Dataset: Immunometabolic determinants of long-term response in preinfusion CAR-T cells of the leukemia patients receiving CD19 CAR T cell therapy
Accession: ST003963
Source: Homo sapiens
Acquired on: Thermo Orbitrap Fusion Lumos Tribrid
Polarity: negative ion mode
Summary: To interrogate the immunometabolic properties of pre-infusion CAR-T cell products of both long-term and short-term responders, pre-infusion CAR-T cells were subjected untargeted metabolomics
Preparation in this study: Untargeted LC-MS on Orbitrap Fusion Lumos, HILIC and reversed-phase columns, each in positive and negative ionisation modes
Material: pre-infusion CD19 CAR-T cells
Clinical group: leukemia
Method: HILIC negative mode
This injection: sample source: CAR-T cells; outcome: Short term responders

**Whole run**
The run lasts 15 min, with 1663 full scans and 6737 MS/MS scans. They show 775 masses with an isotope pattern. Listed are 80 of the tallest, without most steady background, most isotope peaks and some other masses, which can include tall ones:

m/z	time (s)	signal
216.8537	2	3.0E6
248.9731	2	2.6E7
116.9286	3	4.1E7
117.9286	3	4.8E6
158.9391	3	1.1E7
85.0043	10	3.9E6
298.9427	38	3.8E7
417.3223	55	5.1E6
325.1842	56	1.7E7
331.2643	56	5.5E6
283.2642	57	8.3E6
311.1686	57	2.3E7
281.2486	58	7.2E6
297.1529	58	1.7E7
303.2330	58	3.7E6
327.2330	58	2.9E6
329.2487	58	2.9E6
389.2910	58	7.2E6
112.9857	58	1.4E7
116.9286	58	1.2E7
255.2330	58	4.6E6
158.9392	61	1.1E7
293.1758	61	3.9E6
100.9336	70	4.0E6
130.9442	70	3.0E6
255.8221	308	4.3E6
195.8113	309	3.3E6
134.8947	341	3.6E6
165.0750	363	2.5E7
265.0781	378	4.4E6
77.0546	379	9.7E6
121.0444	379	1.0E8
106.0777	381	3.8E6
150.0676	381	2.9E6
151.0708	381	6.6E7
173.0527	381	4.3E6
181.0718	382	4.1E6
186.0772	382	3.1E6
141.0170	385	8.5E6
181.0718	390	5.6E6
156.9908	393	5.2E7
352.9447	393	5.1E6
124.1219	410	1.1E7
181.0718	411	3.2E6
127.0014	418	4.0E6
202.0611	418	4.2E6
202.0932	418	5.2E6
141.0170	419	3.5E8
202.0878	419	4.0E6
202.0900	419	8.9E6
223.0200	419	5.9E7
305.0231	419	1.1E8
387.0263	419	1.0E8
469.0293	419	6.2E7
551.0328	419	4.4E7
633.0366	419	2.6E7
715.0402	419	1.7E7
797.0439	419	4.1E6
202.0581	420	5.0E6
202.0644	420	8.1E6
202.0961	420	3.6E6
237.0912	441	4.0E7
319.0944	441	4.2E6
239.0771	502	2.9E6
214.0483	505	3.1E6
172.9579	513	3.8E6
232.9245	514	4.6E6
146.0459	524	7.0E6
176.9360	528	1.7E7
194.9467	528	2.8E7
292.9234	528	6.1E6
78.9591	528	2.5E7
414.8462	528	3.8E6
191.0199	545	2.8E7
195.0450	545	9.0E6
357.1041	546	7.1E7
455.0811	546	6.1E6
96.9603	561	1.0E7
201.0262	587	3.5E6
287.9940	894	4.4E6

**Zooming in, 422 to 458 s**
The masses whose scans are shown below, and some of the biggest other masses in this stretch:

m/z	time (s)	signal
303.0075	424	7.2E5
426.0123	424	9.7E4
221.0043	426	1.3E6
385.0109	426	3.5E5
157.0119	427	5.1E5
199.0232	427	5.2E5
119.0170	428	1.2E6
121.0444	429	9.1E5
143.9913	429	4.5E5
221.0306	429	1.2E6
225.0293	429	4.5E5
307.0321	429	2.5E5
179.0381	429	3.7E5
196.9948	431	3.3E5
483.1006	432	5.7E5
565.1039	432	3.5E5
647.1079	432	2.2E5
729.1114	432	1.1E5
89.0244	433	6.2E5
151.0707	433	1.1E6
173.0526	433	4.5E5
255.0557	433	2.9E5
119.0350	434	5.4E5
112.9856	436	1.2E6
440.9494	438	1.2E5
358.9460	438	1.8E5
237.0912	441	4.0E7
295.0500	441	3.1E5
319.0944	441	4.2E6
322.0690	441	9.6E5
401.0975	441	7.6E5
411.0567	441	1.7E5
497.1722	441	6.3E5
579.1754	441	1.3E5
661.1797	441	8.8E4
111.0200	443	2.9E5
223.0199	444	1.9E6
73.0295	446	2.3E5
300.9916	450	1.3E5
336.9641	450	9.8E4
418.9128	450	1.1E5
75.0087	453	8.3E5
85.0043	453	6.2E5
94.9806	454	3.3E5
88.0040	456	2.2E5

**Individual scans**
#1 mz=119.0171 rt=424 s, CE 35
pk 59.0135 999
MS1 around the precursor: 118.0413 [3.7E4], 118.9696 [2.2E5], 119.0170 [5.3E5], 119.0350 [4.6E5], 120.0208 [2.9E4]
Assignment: Likely formula C4H8O2S ([M-H]-, ion C4H7O2S-). This scan alone may not settle the call. The spectrum may be mixed.
Structure candidates for C4H8O2S [M-H]-, most likely first: 3-(Methylthio)propionic acid, CSCCC(=O)O 0.25; 2-sulfanylethyl acetate, CC(=O)OCCS 0.03; something else 0.72
Peaks: 59.0135 = C2H3O2- loss of C2H4S

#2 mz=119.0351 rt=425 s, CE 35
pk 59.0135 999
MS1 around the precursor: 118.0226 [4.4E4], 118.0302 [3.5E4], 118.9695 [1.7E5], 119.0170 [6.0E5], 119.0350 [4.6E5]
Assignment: The ion is C4H7O4-. This scan alone may not settle the call. The spectrum may be mixed.
Peaks: 59.0135 = C2H3O2- loss of C2H4O2

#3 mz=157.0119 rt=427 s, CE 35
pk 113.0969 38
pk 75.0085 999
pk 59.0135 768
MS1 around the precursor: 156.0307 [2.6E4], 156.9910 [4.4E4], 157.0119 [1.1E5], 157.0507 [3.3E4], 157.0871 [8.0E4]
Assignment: Likely formula C3H6O3 ([M-H+HCOONa]-, ion C4H6NaO5-). Another ion of the same compound would help confirm this. The spectrum may be mixed.
Peaks: 59.0135 = C2H3O2- loss of C2H3NaO3; 75.0085 = C2H3O3- loss of C2H3NaO2

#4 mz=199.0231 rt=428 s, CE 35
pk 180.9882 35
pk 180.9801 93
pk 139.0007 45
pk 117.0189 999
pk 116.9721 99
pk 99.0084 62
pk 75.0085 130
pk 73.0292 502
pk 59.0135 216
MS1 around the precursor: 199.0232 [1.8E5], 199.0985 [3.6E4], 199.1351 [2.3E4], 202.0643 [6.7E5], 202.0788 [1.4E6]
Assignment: By mass alone: 117.0189 C4H5O4-, 99.0084 C4H3O3-, 75.0085 C2H3O3-, 73.0292 C3H5O2-, 59.0135 C2H3O2-.

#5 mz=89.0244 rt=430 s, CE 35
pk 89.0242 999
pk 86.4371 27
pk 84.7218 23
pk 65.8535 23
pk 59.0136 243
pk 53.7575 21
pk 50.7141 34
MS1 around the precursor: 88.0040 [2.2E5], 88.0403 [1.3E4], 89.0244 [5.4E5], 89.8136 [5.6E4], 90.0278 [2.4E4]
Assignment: Likely formula C3H6O3 ([M-H]-, ion C3H5O3-). This scan alone may not settle the call.
Structure candidates for C3H6O3 [M-H]-, most likely first: 3-hydroxypropionic acid, O=C(O)CCO 0.33; 3-(hydroxymethyl)oxiran-2-ol, OCC1OC1O 0.09; Methoxyacetic acid, COCC(=O)O 0.09; something else 0.49
Peaks: 59.0136 = C2H3O2- loss of CH2O; 89.0242 = C3H5O3- (precursor)

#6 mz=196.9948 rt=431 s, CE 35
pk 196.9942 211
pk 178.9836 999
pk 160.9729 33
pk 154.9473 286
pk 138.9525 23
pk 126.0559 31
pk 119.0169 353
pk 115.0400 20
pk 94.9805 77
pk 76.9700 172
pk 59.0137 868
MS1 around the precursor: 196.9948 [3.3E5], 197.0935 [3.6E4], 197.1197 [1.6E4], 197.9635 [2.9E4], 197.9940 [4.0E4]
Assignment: Mass differences fit H2O to 178.9836, C3H6 to 154.9473. Formula candidates: C5H9O4S2-, score 0.88. Top candidate: [M-H]- of C5H10O4S2. Assuming C5H9O4S2-: assigned product ions: 178.9836 C5H7O3S2-, 154.9473 C2H3O4S2-, 119.0169 C4H7O2S-, 94.9805 CH3O3S-, 76.9700 CHO2S-, 59.0137 C2H3O2-.

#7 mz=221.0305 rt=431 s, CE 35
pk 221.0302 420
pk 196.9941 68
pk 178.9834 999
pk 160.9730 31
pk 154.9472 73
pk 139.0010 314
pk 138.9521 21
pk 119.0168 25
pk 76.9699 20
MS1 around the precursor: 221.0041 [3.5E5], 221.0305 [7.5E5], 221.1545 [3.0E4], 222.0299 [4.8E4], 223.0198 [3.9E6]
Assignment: Likely inorganic or metal-containing ion. This scan alone may not settle the call.

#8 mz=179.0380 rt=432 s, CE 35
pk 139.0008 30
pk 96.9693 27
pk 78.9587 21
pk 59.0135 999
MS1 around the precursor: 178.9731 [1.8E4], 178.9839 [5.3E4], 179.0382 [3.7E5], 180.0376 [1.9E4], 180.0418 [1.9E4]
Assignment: Ion formula probably C6H11O4S-.
Peaks: 59.0135 = C2H3O2-

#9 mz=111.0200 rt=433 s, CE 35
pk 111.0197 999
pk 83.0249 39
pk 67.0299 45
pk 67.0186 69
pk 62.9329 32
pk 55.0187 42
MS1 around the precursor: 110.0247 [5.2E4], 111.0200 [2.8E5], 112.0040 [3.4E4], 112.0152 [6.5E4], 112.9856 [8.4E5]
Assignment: Likely formula C4H4N2O2 ([M-H]-, ion C4H3N2O2-).
Structure candidates for C4H4N2O2 [M-H]-, most likely first: 3H-imidazole-4-carboxylic acid, O=C(O)c1c[nH]cn1 0.28; something else 0.72
Peaks: 55.0187 = C3H3O- loss of CN2O; 67.0299 = C3H3N2- loss of CO2; 83.0249 = C3H3N2O- loss of CO; 111.0197 = C4H3N2O2- (precursor)

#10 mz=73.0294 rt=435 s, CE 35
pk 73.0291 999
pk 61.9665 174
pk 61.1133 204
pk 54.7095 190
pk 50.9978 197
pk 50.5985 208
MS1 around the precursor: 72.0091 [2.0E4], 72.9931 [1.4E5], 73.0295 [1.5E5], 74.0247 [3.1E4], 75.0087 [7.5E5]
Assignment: The ion is C3H5O2-. Another ion of the same compound would help confirm this.

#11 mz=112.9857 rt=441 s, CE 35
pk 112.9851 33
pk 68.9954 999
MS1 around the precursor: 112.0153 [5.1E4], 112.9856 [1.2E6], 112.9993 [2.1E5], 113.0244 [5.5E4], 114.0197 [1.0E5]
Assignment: [M-H]- of C2HF3O2, probably Trifluoroacetic acid, O=C(O)C(F)(F)F. Class: Carboxylic acids and derivatives. This scan alone may not settle the call.
Structure candidates for C2HF3O2 [M-H]-, most likely first: Trifluoroacetic acid, O=C(O)C(F)(F)F 0.77; something else 0.23
Peaks: 68.9954 = CF3- loss of CO2; 112.9851 = C2F3O2- (precursor)

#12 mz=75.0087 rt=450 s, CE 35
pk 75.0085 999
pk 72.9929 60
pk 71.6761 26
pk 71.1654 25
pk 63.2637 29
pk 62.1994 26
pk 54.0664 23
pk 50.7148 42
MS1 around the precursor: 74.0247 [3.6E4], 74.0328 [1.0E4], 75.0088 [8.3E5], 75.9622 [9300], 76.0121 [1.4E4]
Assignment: The ion is C2H3O3-. This scan alone may not settle the call.

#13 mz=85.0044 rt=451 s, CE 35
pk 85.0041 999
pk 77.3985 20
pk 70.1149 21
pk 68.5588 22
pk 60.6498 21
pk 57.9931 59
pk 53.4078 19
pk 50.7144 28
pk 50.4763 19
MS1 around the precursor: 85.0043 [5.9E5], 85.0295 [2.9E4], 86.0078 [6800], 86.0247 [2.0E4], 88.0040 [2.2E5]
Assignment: The ion is C2HN2O2-. This scan alone may not settle the call.

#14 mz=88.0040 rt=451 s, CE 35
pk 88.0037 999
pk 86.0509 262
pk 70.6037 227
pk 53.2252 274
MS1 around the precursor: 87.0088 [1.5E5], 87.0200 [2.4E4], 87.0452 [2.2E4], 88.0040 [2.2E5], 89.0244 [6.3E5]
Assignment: The ion is C2H2NO3-. This scan alone may not settle the call.

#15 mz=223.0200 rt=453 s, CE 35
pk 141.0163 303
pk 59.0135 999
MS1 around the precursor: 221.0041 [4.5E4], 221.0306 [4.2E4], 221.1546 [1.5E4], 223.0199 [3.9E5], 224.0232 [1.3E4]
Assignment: Probably not a sample metabolite as such: salt cluster ion, C6H9O6Na2-.

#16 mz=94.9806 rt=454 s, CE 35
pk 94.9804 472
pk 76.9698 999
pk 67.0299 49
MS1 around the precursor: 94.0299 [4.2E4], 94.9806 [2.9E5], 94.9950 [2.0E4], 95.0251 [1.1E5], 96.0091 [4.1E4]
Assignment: Likely inorganic or metal-containing ion.

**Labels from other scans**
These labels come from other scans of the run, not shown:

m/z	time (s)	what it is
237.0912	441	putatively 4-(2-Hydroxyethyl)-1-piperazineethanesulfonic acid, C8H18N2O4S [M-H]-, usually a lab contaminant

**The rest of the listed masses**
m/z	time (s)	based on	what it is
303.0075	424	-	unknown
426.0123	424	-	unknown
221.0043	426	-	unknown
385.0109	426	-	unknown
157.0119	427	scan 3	probably C3H6O3 [M-H+HCOONa]- (the spectrum may be mixed)
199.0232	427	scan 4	unknown
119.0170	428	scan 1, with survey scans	probably an isotope peak of 117.0194, and not the ion that its scan alone suggests
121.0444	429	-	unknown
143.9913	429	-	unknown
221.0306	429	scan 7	probably an inorganic or metal-containing ion
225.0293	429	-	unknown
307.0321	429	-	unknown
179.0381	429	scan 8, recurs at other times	tentatively C6H11O4S- (perhaps background, or a peak's tail)
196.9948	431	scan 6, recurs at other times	unknown (perhaps background, or a peak's tail)
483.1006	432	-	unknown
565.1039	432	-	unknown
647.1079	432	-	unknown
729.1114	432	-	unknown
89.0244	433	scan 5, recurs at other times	probably C3H6O3 [M-H]- (perhaps background, or a peak's tail)
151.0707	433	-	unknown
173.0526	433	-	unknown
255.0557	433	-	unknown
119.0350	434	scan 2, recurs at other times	probably C4H7O4- (the spectrum may be mixed) (perhaps background, or a peak's tail)
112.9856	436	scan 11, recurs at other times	likely Trifluoroacetic acid, C2HF3O2 [M-H]-, usually a lab contaminant (perhaps background, or a peak's tail)
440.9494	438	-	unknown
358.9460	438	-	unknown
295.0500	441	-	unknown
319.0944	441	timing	probably [M-H+CH3COONa]- of the molecule that gives 237.0912 (C8H18N2O4S), usually a lab contaminant
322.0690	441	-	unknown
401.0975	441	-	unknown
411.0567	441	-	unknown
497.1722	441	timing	probably [2M+Na-2H]- of the molecule that gives 237.0912 (C8H18N2O4S), usually a lab contaminant
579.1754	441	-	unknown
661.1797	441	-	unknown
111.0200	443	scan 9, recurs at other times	probably C4H4N2O2 [M-H]- (perhaps background, or a peak's tail)
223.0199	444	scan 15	probably a salt cluster ion
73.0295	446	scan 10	probably C3H5O2-
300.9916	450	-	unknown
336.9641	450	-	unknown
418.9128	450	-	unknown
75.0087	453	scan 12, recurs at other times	probably C2H3O3- (perhaps background, or a peak's tail)
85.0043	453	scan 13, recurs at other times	probably C2HN2O2- (perhaps background, or a peak's tail)
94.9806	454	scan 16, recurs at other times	probably an inorganic or metal-containing ion (perhaps background, or a peak's tail)
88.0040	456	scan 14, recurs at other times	probably C2H2NO3- (perhaps background, or a peak's tail)

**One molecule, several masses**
- At 441 s, 3 masses probably come from one molecule, putatively 4-(2-Hydroxyethyl)-1-piperazineethanesulfonic acid (C8H18N2O4S), usually a lab contaminant: 237.0912 [M-H]-, 319.0944 [M-H+CH3COONa]- and 497.1722 [2M+Na-2H]-.